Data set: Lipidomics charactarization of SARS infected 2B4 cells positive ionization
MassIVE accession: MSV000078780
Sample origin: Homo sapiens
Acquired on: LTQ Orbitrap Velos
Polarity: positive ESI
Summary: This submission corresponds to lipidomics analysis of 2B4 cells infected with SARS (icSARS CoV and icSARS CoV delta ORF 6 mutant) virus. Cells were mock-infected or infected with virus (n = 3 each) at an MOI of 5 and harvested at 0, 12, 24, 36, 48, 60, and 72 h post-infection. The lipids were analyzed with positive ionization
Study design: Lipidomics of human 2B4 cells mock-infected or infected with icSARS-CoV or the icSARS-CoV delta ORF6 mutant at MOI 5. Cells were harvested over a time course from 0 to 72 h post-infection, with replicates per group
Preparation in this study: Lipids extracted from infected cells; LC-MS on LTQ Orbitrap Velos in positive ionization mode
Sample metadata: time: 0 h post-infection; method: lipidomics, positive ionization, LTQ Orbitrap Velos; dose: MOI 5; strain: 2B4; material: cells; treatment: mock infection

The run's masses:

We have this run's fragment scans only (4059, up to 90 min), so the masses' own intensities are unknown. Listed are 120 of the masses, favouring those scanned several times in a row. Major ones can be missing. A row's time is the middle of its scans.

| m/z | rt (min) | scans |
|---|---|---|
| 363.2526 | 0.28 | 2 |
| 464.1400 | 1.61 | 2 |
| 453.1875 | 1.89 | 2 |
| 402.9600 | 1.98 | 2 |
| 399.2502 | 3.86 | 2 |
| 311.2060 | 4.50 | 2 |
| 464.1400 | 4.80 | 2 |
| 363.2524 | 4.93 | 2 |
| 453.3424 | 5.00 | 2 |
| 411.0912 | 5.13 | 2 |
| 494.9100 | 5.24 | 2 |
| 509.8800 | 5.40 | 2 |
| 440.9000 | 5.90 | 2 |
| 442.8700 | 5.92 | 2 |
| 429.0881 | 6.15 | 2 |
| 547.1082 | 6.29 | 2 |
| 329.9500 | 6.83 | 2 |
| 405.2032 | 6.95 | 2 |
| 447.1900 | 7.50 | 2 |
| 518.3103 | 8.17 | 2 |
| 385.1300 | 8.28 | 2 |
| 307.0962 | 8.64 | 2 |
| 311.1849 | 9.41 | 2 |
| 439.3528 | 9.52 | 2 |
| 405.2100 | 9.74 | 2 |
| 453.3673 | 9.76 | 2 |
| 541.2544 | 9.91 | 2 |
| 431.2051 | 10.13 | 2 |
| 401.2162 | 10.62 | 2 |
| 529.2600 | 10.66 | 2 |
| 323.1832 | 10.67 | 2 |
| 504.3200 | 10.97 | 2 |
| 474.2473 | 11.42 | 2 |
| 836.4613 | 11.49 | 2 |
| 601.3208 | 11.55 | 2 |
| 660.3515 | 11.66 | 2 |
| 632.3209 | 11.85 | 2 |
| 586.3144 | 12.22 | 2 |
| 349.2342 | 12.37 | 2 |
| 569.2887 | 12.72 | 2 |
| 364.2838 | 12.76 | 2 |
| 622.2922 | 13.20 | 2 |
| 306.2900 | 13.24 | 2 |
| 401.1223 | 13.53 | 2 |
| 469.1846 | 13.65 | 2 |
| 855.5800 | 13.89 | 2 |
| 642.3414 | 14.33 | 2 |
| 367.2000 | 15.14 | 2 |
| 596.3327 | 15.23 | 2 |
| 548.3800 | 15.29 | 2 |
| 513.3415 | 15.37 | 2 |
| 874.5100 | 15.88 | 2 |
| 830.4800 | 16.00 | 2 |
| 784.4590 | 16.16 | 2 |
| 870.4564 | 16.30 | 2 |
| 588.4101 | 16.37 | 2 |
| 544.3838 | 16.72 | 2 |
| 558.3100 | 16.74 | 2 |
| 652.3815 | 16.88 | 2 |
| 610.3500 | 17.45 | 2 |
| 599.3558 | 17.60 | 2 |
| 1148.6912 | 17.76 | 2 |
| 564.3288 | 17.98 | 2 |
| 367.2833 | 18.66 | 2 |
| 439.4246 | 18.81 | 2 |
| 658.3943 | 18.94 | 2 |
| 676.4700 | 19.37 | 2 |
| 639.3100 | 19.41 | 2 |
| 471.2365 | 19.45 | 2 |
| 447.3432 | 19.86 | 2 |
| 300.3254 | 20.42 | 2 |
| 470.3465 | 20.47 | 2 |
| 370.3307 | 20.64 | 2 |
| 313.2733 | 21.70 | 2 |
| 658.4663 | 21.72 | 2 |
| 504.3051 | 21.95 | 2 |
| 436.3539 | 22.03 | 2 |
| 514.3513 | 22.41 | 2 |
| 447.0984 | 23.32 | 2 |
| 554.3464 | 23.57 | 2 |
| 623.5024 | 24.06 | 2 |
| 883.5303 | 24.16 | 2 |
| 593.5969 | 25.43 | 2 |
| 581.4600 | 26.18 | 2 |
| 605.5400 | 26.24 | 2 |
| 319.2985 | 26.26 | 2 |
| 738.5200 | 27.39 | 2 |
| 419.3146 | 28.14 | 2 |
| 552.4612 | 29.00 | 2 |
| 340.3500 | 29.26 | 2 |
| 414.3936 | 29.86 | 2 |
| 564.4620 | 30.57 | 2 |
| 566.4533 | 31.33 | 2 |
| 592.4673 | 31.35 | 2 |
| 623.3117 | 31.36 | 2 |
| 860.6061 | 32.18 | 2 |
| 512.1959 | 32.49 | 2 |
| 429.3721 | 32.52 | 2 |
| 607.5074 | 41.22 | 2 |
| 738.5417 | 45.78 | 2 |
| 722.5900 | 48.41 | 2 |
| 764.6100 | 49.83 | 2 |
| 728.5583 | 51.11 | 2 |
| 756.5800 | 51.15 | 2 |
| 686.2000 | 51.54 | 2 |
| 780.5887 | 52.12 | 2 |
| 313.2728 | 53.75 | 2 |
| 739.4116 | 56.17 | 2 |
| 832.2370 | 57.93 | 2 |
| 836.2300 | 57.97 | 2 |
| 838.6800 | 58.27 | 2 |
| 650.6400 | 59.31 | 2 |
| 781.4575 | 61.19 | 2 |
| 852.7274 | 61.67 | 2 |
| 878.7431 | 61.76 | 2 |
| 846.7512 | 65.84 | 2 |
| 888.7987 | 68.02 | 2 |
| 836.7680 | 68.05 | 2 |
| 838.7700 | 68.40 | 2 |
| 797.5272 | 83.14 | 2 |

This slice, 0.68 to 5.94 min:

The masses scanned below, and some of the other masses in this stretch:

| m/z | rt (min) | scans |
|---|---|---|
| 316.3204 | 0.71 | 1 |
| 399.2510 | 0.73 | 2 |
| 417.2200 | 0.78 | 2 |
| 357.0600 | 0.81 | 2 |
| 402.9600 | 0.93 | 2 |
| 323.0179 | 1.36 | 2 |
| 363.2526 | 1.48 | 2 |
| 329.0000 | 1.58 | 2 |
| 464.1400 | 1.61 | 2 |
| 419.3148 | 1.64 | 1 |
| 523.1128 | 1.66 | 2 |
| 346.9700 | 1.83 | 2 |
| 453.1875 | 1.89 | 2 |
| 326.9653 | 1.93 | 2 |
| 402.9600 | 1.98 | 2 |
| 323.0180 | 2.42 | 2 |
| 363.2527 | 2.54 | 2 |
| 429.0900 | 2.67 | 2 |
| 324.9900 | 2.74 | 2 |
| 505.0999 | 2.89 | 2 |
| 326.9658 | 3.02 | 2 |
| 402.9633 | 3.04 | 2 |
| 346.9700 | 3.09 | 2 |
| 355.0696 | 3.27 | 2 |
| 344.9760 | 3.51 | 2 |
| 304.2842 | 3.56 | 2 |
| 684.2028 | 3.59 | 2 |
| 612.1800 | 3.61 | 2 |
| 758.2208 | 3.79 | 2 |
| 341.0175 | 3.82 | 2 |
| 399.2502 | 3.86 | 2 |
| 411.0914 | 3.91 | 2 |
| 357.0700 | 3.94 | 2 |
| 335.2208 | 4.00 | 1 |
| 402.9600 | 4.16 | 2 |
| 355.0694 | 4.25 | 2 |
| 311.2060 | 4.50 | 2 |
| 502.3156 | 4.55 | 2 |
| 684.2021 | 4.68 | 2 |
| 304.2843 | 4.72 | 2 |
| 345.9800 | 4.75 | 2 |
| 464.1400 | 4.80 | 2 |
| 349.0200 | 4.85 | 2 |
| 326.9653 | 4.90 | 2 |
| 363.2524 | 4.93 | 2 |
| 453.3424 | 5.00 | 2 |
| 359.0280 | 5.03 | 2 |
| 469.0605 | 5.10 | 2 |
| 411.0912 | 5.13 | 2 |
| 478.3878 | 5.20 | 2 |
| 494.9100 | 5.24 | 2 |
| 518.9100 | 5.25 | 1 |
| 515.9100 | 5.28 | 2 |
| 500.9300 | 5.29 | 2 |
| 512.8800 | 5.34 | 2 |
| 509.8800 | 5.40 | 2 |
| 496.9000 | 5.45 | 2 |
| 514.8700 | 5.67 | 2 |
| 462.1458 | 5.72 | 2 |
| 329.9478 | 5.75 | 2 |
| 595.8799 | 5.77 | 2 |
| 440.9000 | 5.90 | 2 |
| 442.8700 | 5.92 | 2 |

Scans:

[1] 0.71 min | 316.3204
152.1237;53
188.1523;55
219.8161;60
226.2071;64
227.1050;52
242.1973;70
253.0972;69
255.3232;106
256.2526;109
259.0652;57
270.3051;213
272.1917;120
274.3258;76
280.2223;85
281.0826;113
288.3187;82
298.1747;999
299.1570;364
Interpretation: Ion formula probably C19H42NO2+. Much of the strong signal is not assigned to this ion.

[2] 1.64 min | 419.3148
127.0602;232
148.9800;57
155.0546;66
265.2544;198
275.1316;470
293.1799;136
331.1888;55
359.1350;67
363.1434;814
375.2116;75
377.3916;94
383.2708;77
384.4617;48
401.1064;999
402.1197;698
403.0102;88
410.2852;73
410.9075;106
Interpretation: Ion formula probably C26H43O4+. Much of the strong signal is not assigned to this ion.

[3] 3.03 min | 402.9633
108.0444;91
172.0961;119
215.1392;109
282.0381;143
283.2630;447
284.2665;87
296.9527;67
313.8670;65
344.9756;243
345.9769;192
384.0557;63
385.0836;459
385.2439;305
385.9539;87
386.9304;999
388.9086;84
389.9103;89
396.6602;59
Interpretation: Likely inorganic or metal-containing ion. This scan alone may not settle the call. (p = 0.72)

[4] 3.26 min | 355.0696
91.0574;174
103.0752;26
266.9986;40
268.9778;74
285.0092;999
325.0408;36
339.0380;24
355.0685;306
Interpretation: Likely siloxane background ion. (p = 0.95)

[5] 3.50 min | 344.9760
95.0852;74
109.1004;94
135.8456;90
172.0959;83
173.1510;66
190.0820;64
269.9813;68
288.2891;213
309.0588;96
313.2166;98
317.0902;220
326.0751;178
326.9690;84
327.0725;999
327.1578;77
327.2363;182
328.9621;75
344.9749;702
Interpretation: By mass alone: 109.1004 C8H13+, 95.0852 C7H11+.

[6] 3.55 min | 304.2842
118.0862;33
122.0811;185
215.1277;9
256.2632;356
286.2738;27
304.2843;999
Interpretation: [M+H]+ of C17H37NO3; a weak lead is N,N-bis(2-hydroxyethyl)tridecan-1-amine oxide, CCCCCCCCCCCCC[N+]([O-])(CCO)CCO or something close to it. (p = 0.52). Class: Organonitrogen compounds.
Candidates for C17H37NO3 [M+H]+, with the chance of each: 0.40 N,N-bis(2-hydroxyethyl)tridecan-1-amine oxide, CCCCCCCCCCCCC[N+]([O-])(CCO)CCO; 0.60 none of these
Peaks: 304.2843 C17H38NO3+ precursor; 286.2738 C17H36NO2+ (H2O lost); 256.2632 C16H34NO+ (CH4O2 lost); 122.0811 C4H12NO3+ (C13H26 lost); 118.0862 C5H12NO2+ (C12H26O lost)

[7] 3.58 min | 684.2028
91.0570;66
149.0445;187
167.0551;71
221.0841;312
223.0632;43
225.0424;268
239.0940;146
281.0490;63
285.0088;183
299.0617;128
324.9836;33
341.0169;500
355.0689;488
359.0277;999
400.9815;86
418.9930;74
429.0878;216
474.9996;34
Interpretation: Likely siloxane background ion. (p = 0.95)

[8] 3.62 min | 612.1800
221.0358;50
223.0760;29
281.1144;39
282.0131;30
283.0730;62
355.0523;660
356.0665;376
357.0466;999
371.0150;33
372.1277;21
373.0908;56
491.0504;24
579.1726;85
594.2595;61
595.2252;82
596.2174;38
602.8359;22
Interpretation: Likely siloxane background ion. This scan alone may not settle the call. (p = 0.82)

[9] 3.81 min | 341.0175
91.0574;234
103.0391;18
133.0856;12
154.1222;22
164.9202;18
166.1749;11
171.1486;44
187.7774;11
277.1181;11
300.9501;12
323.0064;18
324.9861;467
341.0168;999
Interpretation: Likely inorganic or metal-containing ion. (p = 0.80)

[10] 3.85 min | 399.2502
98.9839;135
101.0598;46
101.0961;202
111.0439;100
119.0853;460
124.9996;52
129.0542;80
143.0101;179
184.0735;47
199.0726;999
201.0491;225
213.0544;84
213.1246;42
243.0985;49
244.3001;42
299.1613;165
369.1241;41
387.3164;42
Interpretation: [M+H]+ of C18H39O7P; probably Tri(butoxyethyl)phosphate, CCCCOCCOP(=O)(OCCOCCCC)OCCOCCCC or a near isomer. (p = 0.85). Class: Organic phosphoric acids and derivatives.
Candidates for C18H39O7P [M+H]+, with the chance of each: 0.43 Tri(butoxyethyl)phosphate, CCCCOCCOP(=O)(OCCOCCCC)OCCOCCCC; 0.57 none of these
Peaks: 299.1613 C12H28O6P+ (C6H12O lost); 243.0985 C8H20O6P+ (C10H20O lost); 213.1246 C8H22O4P+ (C10H18O3 lost); 199.0726 C6H16O5P+; 143.0101 C2H8O5P+; 129.0542 C6H9O3+; 124.9996 C2H6O4P+; 119.0853 C9H11+; 111.0439 C6H7O2+; 101.0961 C6H13O+; 101.0598 C5H9O2+; 98.9839 H4O4P+

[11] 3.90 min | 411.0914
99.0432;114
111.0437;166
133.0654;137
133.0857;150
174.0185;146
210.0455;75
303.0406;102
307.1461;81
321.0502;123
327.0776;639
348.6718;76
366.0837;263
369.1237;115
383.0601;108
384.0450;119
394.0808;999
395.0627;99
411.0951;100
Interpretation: Precursor loses C2H4 to 383.0601. By mass alone: 133.0857 C6H13O3+, 111.0437 C6H7O2+.

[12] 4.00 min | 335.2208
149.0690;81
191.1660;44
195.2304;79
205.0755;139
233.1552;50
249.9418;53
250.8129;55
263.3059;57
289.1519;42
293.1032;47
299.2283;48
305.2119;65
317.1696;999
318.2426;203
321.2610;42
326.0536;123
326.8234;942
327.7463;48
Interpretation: Ion formula probably C20H31O4+. Much of the strong signal is not assigned to this ion.

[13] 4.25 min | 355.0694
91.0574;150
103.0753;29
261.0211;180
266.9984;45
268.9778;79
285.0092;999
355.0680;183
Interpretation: Likely siloxane background ion. (p = 0.95)

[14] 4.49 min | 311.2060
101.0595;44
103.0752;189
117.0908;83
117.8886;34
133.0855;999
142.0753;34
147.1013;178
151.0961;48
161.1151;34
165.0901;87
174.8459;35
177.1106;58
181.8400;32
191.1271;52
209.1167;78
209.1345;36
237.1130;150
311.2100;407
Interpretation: Ion C14H31O7+, likely [M+H]+ of C14H30O7; structure open. (p = 0.86). Class: Organooxygen compounds.
Candidates for C14H30O7 [M+H]+, with the chance of each: 0.24 COCCOCCOCCOCCOCCOCCOC; 0.06 OCCCOCCOCCOCCOCCOCCCO; 0.03 CC(O)COC(C)COCCOCCOCCOCCO (in silico); 0.03 CC(O)COCCOCCOCCOCCOCC(C)O (in silico); 0.64 none of these
Peaks: 209.1167 C12H17O3+; 191.1271 C9H19O4+ (C5H12O3 lost); 165.0901 C10H13O2+; 151.0961 C6H15O4+ (C8H16O3 lost); 147.1013 C7H15O3+ (C7H16O4 lost); 133.0855 C6H13O3+ (C8H18O4 lost); 117.0908 C6H13O2+ (C8H18O5 lost); 103.0752 C5H11O2+; 101.0595 C5H9O2+

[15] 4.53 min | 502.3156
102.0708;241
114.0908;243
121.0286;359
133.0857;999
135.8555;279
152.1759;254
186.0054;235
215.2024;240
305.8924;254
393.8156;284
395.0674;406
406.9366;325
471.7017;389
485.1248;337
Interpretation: Ion formula probably C29H44NO6+. This scan alone may not settle the call.

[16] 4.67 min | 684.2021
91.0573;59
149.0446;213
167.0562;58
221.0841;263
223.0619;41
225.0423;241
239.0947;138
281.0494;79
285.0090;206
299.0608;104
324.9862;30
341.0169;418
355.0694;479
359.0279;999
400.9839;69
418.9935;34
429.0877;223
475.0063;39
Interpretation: Likely siloxane background ion. (p = 0.95)

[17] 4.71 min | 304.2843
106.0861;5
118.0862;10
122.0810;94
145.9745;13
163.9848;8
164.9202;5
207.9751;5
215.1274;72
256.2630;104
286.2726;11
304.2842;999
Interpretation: [M+H]+ of C17H37NO3; a weak lead is N,N-bis(2-hydroxyethyl)tridecan-1-amine oxide, CCCCCCCCCCCCC[N+]([O-])(CCO)CCO or something close to it. (p = 0.51). Class: Organonitrogen compounds.
Candidates for C17H37NO3 [M+H]+, with the chance of each: 0.37 N,N-bis(2-hydroxyethyl)tridecan-1-amine oxide, CCCCCCCCCCCCC[N+]([O-])(CCO)CCO; 0.63 none of these
Peaks: 304.2842 C17H38NO3+ precursor; 286.2726 C17H36NO2+ (H2O lost); 256.2630 C16H34NO+ (CH4O2 lost); 122.0810 C4H12NO3+ (C13H26 lost); 118.0862 C5H12NO2+ (C12H26O lost); 106.0861 C4H12NO2+ (C13H26O lost)

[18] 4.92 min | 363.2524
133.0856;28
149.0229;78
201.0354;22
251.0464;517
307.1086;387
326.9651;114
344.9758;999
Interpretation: Ion formula probably C22H35O4+. Much of the strong signal is not assigned to this ion.

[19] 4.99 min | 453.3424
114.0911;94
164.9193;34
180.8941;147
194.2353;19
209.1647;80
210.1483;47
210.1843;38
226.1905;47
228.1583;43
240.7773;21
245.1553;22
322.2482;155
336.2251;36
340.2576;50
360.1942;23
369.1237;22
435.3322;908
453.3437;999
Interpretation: Ion C24H45N4O4+, likely [M+H]+ of C24H44N4O4; structure open. (p = 0.74).
Candidates for C24H44N4O4 [M+H]+, with the chance of each: 0.34 O=C1CCCCCNC(=O)CCCCCNC(=O)CCCCCNC(=O)CCCCCN1; 0.05 CC1CCCC(=O)NCCCCCC(=O)NCCCCCC(=O)NCCCCCC(=O)N1 (in silico); 0.61 none of these
Peaks: 453.3437 C24H45N4O4+ precursor; 435.3322 C24H43N4O3+ (H2O lost); 340.2576 C18H34N3O3+ (C6H11NO lost); 322.2482 C18H32N3O2+ (C6H13NO2 lost); 228.1583 C12H22NO3+; 226.1905 C12H24N3O+; 210.1843 C13H24NO+; 210.1483 C12H20NO2+; 209.1647 C12H21N2O+; 114.0911 C6H12NO+

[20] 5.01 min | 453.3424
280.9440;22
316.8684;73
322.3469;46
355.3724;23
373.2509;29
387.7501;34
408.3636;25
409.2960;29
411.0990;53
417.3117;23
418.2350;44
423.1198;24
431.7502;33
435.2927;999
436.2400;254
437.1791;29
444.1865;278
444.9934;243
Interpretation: Ion formula C24H45N4O4+; adduct and structure open. This scan alone may not settle the call. Much of the strong signal is not assigned to this ion.

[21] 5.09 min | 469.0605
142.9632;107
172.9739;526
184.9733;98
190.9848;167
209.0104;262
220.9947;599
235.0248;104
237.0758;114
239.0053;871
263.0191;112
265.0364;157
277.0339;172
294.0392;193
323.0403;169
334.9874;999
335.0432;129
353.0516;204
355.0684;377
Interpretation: Likely metal adduct ion. (p = 0.51)

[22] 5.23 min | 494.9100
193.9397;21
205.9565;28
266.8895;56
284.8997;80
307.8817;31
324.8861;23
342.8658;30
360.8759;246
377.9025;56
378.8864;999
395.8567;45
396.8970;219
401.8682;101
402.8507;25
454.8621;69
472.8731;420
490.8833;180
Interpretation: Likely inorganic or metal-containing ion. (p = 0.80)

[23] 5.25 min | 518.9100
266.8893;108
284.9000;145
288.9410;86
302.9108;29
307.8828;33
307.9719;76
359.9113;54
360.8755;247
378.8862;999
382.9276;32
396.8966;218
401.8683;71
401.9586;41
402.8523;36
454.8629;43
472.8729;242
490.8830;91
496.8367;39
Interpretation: Likely inorganic or metal-containing ion. (p = 0.80)

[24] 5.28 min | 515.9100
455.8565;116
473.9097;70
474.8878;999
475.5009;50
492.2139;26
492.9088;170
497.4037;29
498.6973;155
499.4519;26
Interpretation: Likely inorganic or metal-containing ion. (p = 0.65)

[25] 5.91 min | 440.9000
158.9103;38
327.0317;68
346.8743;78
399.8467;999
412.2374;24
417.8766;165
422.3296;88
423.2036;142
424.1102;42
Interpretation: Likely inorganic or metal-containing ion. This scan alone may not settle the call. (p = 0.78)

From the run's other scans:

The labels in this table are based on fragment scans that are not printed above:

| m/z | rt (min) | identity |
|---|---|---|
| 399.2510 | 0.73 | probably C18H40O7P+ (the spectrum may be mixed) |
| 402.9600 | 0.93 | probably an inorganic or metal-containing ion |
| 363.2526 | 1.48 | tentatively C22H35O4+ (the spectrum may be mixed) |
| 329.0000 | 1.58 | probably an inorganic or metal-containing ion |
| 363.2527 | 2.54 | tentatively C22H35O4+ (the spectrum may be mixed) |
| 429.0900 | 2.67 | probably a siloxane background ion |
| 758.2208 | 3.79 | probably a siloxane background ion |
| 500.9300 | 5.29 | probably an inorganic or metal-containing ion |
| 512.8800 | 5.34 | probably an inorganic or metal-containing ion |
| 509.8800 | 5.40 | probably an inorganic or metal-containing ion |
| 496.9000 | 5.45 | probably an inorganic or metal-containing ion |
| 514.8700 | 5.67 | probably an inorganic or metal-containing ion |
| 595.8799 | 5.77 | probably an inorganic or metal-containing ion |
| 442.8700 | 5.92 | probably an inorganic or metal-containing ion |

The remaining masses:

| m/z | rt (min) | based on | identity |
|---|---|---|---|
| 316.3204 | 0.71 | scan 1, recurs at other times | tentatively C19H42NO2+ (the spectrum may be mixed) (perhaps background, or a peak's tail) |
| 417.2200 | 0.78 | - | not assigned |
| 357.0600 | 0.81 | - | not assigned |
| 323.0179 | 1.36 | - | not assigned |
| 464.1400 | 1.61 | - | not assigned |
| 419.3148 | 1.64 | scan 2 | tentatively C26H43O4+ (the spectrum may be mixed) |
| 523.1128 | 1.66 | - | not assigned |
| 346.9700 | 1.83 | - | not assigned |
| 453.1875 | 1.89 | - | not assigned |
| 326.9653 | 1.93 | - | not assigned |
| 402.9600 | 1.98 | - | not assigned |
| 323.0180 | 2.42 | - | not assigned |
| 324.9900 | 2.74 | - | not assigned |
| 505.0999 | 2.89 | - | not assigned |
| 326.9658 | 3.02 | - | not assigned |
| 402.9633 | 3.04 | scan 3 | probably an inorganic or metal-containing ion |
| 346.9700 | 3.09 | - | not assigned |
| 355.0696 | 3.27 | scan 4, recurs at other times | probably a siloxane background ion (perhaps background, or a peak's tail) |
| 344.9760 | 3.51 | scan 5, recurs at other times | not assigned (perhaps background, or a peak's tail) |
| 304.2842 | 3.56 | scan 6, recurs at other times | tentatively N,N-bis(2-hydroxyethyl)tridecan-1-amine oxide or an isomer, C17H37NO3 [M+H]+, usually a lab contaminant (perhaps background, or a peak's tail) |
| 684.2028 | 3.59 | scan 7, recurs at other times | probably a siloxane background ion (perhaps background, or a peak's tail) |
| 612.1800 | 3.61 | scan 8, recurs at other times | probably a siloxane background ion (perhaps background, or a peak's tail) |
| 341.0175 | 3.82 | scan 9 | probably an inorganic or metal-containing ion |
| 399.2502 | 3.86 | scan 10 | likely Tri(butoxyethyl)phosphate or an isomer, C18H39O7P [M+H]+, usually a lab contaminant |
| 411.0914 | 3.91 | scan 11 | not assigned |
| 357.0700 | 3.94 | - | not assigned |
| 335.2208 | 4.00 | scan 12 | tentatively C20H31O4+ (the spectrum may be mixed) |
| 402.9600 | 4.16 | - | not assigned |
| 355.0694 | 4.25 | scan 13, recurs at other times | probably a siloxane background ion (perhaps background, or a peak's tail) |
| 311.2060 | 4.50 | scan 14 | probably C14H30O7 [M+H]+ |
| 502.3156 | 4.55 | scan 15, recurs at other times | tentatively C29H44NO6+ (perhaps background, or a peak's tail) |
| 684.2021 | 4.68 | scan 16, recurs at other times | probably a siloxane background ion (perhaps background, or a peak's tail) |
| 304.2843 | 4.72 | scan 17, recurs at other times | tentatively N,N-bis(2-hydroxyethyl)tridecan-1-amine oxide or an isomer, C17H37NO3 [M+H]+, usually a lab contaminant (perhaps background, or a peak's tail) |
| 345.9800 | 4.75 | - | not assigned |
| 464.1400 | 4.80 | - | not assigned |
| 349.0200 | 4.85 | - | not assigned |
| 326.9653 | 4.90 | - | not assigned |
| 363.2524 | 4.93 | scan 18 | tentatively C22H35O4+ (the spectrum may be mixed) |
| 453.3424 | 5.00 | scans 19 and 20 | probably C24H44N4O4 [M+H]+ |
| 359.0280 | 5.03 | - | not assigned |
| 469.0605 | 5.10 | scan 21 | probably a metal adduct ion |
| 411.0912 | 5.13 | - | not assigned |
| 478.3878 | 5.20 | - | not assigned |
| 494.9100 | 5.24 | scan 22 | probably an inorganic or metal-containing ion |
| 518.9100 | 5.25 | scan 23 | probably an inorganic or metal-containing ion |
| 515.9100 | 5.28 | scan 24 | probably an inorganic or metal-containing ion |
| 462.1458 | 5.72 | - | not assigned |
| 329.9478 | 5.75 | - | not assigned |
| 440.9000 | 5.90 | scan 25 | probably an inorganic or metal-containing ion |